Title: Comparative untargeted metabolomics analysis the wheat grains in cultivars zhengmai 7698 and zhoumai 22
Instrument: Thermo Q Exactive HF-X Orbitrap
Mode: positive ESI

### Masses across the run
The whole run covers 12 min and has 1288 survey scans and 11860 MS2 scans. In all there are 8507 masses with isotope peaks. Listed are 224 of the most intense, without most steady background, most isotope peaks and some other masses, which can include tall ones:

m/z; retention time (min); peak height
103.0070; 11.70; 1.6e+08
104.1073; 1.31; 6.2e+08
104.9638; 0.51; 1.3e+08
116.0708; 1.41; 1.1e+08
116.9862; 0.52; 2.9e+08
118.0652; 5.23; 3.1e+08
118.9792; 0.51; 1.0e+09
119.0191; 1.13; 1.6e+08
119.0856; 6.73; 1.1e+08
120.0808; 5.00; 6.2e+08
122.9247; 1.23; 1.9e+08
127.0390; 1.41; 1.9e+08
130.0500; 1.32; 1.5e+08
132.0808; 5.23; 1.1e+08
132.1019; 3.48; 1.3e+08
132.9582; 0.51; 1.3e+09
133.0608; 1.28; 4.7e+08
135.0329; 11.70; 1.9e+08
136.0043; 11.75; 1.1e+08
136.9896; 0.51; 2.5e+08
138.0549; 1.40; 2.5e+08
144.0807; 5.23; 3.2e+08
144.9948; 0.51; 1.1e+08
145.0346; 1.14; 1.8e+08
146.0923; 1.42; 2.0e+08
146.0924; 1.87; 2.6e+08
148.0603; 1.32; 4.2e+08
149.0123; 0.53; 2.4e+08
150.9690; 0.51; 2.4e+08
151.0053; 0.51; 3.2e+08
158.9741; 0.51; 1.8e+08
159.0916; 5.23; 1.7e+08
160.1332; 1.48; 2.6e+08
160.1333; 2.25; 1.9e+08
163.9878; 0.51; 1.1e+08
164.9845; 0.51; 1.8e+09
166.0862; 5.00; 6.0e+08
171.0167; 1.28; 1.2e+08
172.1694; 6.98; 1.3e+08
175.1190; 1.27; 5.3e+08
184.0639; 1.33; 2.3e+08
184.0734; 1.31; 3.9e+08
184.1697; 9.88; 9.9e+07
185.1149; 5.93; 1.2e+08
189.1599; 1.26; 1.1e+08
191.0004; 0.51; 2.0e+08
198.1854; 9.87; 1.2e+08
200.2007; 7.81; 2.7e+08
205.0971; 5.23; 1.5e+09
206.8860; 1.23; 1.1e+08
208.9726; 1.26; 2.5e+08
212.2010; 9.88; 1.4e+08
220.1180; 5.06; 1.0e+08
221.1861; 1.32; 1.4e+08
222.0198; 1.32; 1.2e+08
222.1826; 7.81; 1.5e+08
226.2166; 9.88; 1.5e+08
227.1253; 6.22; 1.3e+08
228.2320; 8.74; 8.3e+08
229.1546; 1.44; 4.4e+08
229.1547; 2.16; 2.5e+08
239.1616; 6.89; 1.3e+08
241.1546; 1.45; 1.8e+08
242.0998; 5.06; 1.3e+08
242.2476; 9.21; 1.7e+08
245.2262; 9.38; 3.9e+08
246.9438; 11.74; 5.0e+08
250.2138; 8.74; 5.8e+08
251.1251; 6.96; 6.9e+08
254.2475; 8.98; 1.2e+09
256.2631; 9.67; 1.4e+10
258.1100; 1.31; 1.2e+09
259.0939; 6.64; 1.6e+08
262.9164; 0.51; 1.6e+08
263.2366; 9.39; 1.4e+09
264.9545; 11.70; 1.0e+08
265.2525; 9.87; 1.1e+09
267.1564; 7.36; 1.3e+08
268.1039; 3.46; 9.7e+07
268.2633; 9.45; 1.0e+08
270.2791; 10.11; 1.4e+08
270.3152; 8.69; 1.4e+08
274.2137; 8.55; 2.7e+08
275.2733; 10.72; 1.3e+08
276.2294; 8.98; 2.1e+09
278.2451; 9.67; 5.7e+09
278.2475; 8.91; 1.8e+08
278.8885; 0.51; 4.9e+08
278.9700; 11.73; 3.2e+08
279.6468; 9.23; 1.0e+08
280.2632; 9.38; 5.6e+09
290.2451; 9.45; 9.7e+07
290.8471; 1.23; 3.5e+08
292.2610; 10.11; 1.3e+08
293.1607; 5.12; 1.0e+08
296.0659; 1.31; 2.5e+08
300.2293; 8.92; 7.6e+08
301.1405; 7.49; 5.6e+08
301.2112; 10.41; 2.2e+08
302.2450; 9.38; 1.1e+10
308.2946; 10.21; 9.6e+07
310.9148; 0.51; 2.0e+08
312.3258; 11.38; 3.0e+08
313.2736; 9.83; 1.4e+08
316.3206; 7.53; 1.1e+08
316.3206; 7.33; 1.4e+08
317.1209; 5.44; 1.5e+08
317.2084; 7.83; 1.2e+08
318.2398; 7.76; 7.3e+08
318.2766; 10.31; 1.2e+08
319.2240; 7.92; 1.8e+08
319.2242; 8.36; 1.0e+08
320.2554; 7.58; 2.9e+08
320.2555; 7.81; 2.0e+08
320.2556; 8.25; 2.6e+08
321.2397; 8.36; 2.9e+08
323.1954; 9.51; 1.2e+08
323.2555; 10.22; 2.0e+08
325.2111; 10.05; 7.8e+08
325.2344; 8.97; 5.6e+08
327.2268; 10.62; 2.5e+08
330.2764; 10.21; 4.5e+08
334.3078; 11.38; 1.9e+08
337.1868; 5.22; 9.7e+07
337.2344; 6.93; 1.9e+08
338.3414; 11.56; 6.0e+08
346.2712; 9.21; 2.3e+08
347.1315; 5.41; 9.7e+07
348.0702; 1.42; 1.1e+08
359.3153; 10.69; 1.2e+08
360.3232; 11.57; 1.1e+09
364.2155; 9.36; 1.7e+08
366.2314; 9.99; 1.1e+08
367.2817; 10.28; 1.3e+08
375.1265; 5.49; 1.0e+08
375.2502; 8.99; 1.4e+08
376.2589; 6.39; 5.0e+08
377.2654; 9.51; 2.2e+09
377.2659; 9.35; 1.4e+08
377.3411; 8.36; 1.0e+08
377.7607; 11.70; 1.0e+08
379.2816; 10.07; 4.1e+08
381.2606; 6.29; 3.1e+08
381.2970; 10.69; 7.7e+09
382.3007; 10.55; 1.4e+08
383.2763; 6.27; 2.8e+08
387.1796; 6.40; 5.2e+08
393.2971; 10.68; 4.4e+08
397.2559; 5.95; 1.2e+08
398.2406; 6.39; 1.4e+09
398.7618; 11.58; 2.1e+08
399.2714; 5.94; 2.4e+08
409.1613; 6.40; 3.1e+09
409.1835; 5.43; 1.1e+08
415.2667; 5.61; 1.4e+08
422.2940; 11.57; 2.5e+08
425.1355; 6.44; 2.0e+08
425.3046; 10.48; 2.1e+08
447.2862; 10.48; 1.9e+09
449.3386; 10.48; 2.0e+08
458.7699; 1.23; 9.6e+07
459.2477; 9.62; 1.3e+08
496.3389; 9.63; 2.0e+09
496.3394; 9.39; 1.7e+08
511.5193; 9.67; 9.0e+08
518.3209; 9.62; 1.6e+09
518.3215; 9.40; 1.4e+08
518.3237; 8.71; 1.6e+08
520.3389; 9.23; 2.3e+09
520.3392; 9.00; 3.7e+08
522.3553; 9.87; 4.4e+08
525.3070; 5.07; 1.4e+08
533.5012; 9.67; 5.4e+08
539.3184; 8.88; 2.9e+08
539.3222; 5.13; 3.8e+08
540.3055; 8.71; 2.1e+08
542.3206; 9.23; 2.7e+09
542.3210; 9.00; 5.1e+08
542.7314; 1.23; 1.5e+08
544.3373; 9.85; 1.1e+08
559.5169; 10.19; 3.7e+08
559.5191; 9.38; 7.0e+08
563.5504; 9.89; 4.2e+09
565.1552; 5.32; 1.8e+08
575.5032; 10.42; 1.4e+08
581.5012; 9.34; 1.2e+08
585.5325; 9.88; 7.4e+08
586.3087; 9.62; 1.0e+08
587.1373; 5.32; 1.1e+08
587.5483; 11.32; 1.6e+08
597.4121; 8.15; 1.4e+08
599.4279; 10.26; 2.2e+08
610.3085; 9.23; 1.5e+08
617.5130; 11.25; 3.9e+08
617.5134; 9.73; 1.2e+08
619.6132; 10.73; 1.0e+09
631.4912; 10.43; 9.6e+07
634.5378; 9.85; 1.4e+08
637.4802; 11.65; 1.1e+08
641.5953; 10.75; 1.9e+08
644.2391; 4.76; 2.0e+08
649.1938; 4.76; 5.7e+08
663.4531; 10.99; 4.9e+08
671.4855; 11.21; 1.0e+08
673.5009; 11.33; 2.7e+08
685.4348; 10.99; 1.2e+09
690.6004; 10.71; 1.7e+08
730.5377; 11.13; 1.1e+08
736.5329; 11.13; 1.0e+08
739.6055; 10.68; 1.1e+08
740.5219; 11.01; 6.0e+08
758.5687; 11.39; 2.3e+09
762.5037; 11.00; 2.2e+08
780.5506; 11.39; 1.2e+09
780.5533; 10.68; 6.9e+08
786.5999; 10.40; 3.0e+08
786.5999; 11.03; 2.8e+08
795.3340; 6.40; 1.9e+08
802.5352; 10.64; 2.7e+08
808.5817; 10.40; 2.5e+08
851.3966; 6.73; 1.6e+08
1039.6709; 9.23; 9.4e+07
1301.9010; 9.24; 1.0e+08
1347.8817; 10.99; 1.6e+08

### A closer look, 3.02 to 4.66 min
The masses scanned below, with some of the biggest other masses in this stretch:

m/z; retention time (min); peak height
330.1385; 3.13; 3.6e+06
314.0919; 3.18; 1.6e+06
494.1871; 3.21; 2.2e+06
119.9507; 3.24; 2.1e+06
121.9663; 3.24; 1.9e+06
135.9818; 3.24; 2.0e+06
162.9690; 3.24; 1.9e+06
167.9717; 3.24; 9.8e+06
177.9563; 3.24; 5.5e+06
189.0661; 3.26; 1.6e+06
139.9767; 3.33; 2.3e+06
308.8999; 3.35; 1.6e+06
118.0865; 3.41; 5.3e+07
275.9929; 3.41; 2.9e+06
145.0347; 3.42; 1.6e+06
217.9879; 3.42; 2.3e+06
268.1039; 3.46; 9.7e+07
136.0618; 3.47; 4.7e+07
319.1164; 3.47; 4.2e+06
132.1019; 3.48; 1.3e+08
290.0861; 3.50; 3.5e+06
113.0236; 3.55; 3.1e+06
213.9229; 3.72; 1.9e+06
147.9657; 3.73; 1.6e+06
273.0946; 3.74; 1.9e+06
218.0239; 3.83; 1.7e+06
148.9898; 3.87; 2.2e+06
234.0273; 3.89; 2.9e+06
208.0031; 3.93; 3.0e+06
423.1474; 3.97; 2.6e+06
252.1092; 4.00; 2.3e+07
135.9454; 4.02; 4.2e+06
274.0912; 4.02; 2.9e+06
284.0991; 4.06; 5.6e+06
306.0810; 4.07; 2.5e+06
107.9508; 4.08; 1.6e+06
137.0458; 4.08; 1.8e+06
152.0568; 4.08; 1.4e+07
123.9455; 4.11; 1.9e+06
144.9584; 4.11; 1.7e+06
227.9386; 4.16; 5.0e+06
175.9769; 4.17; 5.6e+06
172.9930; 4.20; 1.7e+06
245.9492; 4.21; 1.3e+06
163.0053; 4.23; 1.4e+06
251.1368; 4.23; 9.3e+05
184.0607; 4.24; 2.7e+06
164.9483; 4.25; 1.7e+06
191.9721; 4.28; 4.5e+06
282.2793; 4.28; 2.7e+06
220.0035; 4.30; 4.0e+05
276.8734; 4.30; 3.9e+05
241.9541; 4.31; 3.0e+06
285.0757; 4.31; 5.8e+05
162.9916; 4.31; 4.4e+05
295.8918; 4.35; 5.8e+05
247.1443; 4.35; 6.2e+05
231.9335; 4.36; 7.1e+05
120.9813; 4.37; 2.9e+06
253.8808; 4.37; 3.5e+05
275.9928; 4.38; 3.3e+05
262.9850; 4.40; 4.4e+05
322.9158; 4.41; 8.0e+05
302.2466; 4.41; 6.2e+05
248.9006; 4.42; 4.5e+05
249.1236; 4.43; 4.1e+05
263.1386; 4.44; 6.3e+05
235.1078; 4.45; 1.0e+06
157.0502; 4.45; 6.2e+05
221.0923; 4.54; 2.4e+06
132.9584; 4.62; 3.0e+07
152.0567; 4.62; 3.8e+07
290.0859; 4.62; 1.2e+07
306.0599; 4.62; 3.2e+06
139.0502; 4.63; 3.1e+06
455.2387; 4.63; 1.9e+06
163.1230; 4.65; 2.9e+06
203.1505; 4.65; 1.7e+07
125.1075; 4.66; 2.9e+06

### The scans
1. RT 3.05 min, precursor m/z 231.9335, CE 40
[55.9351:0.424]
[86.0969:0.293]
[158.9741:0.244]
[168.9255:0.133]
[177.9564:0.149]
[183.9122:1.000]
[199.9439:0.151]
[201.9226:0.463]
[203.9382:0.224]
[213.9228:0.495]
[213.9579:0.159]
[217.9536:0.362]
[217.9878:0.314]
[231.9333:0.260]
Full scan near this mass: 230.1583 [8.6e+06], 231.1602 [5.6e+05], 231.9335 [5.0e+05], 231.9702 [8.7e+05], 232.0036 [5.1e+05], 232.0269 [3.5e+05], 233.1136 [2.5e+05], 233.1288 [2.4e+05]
Reads as inorganic or metal-containing ion. The spectrum may be mixed.

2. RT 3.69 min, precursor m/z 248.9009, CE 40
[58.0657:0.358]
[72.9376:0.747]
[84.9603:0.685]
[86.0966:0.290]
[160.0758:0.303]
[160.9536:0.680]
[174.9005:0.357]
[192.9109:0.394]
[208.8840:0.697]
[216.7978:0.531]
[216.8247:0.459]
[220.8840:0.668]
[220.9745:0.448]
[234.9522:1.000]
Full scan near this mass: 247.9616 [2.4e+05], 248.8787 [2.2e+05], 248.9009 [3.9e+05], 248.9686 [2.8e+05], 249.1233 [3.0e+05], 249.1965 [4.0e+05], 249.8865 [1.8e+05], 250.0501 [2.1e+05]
Reads as inorganic or metal-containing ion. The spectrum may be mixed.

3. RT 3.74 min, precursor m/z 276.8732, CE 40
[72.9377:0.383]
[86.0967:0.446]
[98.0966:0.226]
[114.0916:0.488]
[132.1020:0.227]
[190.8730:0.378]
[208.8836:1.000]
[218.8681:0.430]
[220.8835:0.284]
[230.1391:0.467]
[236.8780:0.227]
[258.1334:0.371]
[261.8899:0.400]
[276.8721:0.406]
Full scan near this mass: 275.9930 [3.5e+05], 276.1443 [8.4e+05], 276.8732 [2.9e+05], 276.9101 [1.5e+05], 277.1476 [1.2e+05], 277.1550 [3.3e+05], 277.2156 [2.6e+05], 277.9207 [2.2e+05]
Reads as inorganic or metal-containing ion. The spectrum may be mixed.

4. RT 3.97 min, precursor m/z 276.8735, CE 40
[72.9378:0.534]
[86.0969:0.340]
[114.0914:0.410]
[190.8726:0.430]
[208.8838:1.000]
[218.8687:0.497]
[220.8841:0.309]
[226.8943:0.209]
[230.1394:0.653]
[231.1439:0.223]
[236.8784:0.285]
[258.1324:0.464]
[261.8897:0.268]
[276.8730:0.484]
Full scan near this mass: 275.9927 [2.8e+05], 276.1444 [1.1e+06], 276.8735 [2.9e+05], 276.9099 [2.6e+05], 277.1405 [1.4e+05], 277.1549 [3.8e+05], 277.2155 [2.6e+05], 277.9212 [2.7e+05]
Reads as inorganic or metal-containing ion. The spectrum may be mixed.

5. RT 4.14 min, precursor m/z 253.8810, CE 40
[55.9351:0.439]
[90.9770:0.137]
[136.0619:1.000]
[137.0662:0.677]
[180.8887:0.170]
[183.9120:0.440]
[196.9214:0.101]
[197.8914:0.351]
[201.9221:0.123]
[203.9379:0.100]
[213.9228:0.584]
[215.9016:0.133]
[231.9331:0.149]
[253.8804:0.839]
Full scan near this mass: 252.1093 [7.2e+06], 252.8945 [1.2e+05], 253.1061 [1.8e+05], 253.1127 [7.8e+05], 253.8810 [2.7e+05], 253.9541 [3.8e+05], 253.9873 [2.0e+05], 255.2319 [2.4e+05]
Reads as inorganic or metal-containing ion. The spectrum may be mixed.

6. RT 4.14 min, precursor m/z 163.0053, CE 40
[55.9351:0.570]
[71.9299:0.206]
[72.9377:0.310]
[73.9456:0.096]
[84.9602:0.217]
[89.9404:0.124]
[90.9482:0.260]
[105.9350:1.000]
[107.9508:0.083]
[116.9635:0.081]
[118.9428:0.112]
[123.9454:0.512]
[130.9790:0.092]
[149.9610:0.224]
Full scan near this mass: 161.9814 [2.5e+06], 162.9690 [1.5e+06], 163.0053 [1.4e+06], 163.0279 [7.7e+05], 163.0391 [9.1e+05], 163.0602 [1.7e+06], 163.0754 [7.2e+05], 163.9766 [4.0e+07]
Reads as inorganic or metal-containing ion. The spectrum may be mixed.

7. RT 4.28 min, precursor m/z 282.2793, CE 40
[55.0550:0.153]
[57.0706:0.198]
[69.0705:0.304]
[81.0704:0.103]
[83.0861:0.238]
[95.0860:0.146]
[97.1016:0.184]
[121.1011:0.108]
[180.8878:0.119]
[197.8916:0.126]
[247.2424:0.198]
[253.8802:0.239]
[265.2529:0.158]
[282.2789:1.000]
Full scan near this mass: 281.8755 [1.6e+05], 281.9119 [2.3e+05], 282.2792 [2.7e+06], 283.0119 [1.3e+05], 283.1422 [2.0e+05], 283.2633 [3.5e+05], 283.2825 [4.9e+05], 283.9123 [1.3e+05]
Ion formula C18H36NO+; adduct and structure open. Likely class: Fatty Acyls.
Assigned peaks: m/z 55.0550 C4H7+ | m/z 57.0706 C4H9+ | m/z 69.0705 C5H9+ | m/z 81.0704 C6H9+ | m/z 83.0861 C6H11+ loss of C12H25NO | m/z 95.0860 C7H11+ loss of C11H25NO | m/z 97.1016 C7H13+ loss of C11H23NO | m/z 121.1011 C9H13+ | m/z 247.2424 C18H31+ loss of H2O + NH3 | m/z 265.2529 C18H33O+ loss of NH3 | m/z 282.2789 C18H36NO+ (precursor)

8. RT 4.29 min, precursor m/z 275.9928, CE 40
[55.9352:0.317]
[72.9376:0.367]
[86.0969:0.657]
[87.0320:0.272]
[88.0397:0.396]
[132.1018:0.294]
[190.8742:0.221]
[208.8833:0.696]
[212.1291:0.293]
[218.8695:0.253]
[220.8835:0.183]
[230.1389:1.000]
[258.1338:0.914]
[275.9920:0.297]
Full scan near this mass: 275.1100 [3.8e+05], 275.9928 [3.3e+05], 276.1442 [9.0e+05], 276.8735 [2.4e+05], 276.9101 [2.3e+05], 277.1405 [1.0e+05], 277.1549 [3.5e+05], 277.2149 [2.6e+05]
No annotation. The spectrum may be mixed.

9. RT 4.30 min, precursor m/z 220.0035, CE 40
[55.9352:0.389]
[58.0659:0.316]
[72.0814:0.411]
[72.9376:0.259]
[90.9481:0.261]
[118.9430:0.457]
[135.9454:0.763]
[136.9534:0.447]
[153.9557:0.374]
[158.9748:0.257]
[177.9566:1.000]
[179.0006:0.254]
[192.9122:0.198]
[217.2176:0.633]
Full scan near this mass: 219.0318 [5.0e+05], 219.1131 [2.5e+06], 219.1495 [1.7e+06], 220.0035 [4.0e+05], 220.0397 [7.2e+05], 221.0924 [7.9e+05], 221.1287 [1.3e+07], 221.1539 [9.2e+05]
Reads as inorganic or metal-containing ion. The spectrum may be mixed.

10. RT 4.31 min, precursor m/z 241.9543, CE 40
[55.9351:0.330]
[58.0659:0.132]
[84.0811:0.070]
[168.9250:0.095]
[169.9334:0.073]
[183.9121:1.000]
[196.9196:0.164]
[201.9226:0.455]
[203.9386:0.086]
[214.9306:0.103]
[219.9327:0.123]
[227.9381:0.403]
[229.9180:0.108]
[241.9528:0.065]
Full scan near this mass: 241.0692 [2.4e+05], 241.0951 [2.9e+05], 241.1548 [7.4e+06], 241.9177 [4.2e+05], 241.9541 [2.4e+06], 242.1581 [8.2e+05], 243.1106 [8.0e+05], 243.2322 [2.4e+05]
Reads as inorganic or metal-containing ion.

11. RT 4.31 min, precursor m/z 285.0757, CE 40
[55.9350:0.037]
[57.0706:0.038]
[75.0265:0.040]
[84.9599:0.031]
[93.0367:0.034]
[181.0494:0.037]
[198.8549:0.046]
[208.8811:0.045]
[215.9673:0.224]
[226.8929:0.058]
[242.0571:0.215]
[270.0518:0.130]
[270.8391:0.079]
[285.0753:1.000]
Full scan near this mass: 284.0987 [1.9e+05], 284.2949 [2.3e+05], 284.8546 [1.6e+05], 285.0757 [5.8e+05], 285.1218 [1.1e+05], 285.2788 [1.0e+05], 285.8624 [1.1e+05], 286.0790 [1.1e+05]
Ion formula C16H13O5+; adduct and structure open.

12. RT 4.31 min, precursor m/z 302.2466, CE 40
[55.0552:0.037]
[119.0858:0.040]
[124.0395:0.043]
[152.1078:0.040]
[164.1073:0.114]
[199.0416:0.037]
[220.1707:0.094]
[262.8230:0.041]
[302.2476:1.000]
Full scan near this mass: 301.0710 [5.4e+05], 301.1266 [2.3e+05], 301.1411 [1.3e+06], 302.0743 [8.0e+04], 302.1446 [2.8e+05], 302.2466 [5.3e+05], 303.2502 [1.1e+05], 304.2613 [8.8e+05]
Ion formula probably C20H32NO+.
Assigned peaks: m/z 55.0552 C4H7+ | m/z 119.0858 C9H11+ loss of C11H21NO | m/z 152.1078 C9H14NO+ loss of C11H18 | m/z 164.1073 C10H14NO+ loss of C10H18 | m/z 220.1707 C14H22NO+ loss of C6H10 | m/z 302.2476 C20H32NO+ (precursor)

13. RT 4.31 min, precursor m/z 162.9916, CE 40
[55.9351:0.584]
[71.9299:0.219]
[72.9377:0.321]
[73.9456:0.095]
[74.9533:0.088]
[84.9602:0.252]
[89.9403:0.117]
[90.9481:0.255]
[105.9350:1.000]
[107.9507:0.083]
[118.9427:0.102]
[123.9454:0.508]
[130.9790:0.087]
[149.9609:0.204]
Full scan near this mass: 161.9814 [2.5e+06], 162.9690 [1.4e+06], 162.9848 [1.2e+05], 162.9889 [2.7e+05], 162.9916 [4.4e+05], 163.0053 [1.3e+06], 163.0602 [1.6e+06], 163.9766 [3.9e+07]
Reads as inorganic or metal-containing ion. The spectrum may be mixed.

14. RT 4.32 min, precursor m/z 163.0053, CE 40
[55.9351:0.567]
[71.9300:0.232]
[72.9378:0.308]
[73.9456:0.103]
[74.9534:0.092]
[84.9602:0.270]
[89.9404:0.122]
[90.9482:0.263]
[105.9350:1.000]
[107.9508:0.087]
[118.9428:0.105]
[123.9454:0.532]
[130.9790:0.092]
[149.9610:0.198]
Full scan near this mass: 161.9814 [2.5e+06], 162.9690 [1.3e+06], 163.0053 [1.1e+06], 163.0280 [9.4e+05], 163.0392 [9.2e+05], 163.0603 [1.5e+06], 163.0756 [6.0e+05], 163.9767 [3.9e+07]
Reads as inorganic or metal-containing ion. The spectrum may be mixed.

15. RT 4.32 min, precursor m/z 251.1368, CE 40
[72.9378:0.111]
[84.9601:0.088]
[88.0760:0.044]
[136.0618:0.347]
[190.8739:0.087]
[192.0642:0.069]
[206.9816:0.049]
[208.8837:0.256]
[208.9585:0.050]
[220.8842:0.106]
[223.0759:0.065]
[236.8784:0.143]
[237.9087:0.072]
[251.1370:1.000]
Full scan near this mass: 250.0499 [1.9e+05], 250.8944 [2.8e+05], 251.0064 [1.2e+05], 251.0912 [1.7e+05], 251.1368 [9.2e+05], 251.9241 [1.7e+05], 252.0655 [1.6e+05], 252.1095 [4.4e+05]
Ion formula C11H20N2NaO3+; adduct and structure open. This ion alone may not settle the call. The spectrum may be mixed.

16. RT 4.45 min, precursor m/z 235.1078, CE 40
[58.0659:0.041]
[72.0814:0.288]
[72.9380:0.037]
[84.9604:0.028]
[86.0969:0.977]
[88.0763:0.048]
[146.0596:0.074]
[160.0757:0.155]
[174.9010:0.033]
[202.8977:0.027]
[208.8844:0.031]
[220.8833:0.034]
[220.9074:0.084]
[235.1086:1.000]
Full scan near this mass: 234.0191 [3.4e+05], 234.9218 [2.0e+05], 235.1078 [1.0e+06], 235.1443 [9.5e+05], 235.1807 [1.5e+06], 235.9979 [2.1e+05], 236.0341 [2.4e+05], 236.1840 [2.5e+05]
Likely formula C12H14N2O3 ([M+H]+, ion C12H15N2O3+). The spectrum may be mixed.

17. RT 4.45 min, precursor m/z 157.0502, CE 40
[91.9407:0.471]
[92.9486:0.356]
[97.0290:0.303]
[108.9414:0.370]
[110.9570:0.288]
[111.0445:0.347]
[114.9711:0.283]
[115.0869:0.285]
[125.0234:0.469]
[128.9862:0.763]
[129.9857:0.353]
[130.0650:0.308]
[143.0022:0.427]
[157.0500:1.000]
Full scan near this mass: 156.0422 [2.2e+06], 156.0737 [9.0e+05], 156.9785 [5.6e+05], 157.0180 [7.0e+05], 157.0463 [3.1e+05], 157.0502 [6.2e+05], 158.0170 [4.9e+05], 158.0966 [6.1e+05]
Ion formula probably C7H9O4+. A better scan would help confirm this. Much of the strong signal is not assigned to this ion. The spectrum may be mixed.

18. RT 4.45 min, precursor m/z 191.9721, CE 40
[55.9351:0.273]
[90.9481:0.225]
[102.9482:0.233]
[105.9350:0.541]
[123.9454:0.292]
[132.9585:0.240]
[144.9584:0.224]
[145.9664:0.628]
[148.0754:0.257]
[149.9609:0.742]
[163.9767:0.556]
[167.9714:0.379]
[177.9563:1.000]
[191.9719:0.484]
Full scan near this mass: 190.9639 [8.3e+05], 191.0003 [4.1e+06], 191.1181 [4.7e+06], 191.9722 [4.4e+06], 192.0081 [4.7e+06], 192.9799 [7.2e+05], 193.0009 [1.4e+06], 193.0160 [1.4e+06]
Reads as inorganic or metal-containing ion. The spectrum may be mixed.

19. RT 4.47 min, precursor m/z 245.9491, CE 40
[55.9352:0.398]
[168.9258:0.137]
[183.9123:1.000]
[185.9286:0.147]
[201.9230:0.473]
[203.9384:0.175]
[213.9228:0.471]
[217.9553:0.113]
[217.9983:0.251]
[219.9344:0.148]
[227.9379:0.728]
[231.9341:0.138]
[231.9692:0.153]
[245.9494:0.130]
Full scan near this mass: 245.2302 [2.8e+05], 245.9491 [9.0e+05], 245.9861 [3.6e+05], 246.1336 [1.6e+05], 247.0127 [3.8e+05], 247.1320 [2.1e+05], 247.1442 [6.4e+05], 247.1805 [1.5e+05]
Reads as inorganic or metal-containing ion.

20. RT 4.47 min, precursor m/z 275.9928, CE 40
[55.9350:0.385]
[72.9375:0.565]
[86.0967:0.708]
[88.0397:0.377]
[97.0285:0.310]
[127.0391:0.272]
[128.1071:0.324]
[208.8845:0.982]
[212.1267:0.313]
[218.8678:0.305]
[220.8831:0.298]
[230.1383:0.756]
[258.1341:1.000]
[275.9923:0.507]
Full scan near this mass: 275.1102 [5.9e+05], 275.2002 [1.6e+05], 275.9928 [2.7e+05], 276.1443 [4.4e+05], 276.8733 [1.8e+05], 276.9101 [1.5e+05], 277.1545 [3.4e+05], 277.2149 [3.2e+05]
By mass alone: 97.0285 C5H5O2+. The spectrum may be mixed.

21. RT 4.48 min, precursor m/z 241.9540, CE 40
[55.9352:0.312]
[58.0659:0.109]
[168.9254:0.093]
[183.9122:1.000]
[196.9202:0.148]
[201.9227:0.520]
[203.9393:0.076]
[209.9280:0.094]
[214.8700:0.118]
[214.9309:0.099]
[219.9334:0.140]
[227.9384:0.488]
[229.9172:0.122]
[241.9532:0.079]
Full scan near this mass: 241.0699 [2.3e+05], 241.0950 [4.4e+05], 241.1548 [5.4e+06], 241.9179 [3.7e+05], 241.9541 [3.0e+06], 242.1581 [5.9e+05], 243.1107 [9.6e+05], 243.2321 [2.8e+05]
Reads as inorganic or metal-containing ion.

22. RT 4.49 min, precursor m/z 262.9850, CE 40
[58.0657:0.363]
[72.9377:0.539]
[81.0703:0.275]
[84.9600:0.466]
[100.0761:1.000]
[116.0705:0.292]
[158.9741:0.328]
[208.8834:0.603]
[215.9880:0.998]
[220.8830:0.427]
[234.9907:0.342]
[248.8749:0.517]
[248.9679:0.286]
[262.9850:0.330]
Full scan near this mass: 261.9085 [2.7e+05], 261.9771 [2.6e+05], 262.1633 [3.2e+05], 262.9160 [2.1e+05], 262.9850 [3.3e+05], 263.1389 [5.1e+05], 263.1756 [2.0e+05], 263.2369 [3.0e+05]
Mass differences fit CO to 234.9907. By mass alone: 58.0657 C3H8N+. The spectrum may be mixed.

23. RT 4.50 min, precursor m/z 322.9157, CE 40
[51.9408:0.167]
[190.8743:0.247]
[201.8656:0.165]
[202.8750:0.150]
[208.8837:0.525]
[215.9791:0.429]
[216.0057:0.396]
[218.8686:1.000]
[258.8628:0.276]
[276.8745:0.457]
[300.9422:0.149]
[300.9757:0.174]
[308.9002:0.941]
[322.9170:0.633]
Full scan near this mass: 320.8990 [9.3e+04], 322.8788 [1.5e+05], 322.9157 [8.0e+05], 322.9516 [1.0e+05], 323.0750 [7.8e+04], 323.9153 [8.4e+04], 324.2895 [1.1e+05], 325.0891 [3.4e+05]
Reads as inorganic or metal-containing ion.

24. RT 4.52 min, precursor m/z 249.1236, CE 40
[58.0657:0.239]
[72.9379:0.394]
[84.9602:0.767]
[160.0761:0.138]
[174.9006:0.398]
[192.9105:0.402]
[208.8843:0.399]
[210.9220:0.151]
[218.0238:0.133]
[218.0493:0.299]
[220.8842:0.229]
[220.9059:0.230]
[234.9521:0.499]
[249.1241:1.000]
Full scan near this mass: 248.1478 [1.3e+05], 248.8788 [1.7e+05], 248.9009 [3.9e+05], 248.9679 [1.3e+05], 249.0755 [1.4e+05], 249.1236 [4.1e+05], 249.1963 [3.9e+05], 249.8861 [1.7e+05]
Reads as inorganic or metal-containing ion. The spectrum may be mixed.

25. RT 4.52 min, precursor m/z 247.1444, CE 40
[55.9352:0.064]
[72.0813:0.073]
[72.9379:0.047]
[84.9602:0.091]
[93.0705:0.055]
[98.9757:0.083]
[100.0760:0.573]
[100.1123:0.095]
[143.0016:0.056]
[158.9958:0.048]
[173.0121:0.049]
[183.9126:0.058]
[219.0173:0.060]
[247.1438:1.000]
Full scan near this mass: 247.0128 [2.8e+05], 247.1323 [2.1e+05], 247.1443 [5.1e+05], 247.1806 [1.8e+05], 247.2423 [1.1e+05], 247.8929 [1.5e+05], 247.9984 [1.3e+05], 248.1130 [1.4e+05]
Ion formula probably C14H19N2O2+. A better scan would help confirm this. The spectrum may be mixed.
Assigned peaks: m/z 72.0813 C4H10N+ loss of C10H9NO2 | m/z 93.0705 C7H9+ loss of C7H10N2O2 | m/z 100.0760 C5H10NO+ loss of C9H9NO | m/z 100.1123 C6H14N+ loss of C8H5NO2 | m/z 247.1438 C14H19N2O2+ (precursor)

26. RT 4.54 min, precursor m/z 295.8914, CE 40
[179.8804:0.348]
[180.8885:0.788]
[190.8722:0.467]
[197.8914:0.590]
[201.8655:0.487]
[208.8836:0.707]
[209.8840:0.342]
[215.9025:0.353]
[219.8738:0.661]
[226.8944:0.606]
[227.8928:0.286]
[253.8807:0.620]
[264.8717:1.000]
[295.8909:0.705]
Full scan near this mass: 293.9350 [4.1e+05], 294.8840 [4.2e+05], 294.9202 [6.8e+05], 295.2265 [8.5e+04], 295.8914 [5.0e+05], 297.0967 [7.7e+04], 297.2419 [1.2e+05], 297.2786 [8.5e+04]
Reads as inorganic or metal-containing ion.

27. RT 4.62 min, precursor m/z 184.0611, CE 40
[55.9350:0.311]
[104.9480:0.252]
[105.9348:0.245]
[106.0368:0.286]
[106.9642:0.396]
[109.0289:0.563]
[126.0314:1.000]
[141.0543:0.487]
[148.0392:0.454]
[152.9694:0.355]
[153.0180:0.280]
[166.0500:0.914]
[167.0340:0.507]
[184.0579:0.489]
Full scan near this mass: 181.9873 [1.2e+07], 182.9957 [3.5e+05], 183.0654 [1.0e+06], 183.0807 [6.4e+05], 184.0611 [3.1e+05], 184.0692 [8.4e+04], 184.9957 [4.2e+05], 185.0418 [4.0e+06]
Ion formula probably C8H10NO4+. The spectrum may be mixed.
Assigned peaks: m/z 109.0289 C6H5O2+ loss of C2H5NO2 | m/z 126.0314 C6H6O3+• | m/z 141.0543 C7H9O3+ loss of HNCO | m/z 148.0392 C8H6NO2+ loss of 2 H2O | m/z 153.0180 C7H5O4+ loss of CH5N | m/z 166.0500 C8H8NO3+ loss of H2O | m/z 167.0340 C8H7O4+ loss of NH3

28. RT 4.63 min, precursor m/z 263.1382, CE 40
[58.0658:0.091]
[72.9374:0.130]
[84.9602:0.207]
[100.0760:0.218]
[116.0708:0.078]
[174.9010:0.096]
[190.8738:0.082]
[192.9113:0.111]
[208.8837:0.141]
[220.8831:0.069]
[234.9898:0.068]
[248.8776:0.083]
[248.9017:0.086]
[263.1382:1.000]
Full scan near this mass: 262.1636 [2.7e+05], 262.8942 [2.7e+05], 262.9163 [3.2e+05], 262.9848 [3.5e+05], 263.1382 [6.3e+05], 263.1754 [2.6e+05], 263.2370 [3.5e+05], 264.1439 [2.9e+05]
By mass alone: 116.0708 C5H10NO2+, 100.0760 C5H10NO+, 58.0658 C3H8N+. The spectrum may be mixed.

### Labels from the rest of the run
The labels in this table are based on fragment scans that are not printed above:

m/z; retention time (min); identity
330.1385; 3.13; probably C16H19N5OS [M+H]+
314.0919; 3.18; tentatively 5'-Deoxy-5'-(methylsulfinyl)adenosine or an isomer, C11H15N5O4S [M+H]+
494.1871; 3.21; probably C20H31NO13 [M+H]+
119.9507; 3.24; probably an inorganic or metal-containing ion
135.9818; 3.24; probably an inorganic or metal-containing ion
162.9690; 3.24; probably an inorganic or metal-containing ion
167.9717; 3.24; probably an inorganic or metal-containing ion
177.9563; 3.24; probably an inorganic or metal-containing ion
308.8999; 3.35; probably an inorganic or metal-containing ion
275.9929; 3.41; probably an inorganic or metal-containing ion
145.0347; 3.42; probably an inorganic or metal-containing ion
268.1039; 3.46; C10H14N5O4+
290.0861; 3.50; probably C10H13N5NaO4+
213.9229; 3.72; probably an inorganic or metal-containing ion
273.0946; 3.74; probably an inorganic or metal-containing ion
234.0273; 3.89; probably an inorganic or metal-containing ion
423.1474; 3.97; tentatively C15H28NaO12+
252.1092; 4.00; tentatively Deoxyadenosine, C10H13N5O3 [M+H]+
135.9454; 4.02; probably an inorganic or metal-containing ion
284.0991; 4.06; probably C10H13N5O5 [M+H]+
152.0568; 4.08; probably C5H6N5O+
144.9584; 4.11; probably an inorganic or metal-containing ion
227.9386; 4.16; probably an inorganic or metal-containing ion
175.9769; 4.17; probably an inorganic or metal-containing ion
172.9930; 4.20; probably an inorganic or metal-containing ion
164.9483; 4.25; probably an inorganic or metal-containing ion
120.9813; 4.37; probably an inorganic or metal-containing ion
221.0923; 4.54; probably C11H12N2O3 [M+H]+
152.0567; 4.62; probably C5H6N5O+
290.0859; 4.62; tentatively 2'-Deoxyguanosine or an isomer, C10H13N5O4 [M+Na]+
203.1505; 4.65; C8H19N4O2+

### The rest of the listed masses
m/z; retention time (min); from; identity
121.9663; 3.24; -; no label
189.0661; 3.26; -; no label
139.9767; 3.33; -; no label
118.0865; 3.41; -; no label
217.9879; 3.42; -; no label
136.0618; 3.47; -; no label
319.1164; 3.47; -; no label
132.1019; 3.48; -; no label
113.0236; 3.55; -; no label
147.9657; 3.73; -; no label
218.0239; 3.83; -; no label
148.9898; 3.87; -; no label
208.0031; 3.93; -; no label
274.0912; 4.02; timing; probably [M+Na]+ of the molecule that gives 252.1092 (tentatively Deoxyadenosine)
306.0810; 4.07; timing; probably [M+Na]+ of the molecule that gives 284.0991 (C10H13N5O5)
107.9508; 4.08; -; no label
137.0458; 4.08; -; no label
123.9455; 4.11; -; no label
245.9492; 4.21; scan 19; probably an inorganic or metal-containing ion
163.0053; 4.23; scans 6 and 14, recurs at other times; probably an inorganic or metal-containing ion (perhaps background, or a peak's tail)
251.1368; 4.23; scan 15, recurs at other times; probably C11H20N2NaO3+ (the spectrum may be mixed) (perhaps background, or a peak's tail)
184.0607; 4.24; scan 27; tentatively C8H10NO4+ (the spectrum may be mixed)
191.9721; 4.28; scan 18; probably an inorganic or metal-containing ion
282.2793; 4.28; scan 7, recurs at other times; C18H36NO+ (perhaps background, or a peak's tail)
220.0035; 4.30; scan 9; probably an inorganic or metal-containing ion
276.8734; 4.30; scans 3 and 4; probably an inorganic or metal-containing ion
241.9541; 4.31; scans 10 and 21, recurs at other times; probably an inorganic or metal-containing ion (perhaps background, or a peak's tail)
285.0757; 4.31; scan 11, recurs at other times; probably C16H13O5+ (perhaps background, or a peak's tail)
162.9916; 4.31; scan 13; probably an inorganic or metal-containing ion
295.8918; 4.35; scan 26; probably an inorganic or metal-containing ion
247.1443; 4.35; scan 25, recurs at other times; tentatively C14H19N2O2+ (the spectrum may be mixed) (perhaps background, or a peak's tail)
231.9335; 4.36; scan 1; probably an inorganic or metal-containing ion
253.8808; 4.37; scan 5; probably an inorganic or metal-containing ion
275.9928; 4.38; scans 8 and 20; no label
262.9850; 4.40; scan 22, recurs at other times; no label (perhaps background, or a peak's tail)
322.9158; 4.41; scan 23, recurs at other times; probably an inorganic or metal-containing ion (perhaps background, or a peak's tail)
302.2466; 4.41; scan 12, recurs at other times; tentatively C20H32NO+ (perhaps background, or a peak's tail)
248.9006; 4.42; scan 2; probably an inorganic or metal-containing ion
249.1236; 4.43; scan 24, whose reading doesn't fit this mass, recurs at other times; no label (perhaps background, or a peak's tail)
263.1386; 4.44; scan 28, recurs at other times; no label (perhaps background, or a peak's tail)
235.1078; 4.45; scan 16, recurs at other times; probably C12H14N2O3 [M+H]+ (the spectrum may be mixed) (perhaps background, or a peak's tail)
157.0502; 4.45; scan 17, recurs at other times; tentatively C7H9O4+ (the spectrum may be mixed) (perhaps background, or a peak's tail)
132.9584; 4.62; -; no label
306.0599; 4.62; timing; probably [M+K]+ of the molecule that gives 290.0859 (tentatively 2'-Deoxyguanosine or an isomer)
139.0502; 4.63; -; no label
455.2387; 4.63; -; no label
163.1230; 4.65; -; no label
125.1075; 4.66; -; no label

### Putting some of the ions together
- At 4.00 min, 2 masses probably come from one molecule, tentatively Deoxyadenosine (C10H13N5O3): 252.1092 [M+H]+ and 274.0912 [M+Na]+.
- At 4.06 min, 2 masses probably come from one molecule, C10H13N5O5: 284.0991 [M+H]+ and 306.0810 [M+Na]+.
- At 4.62 min, 2 masses probably come from one molecule, tentatively 2'-Deoxyguanosine or an isomer (C10H13N5O4): 290.0859 [M+Na]+ and 306.0599 [M+K]+.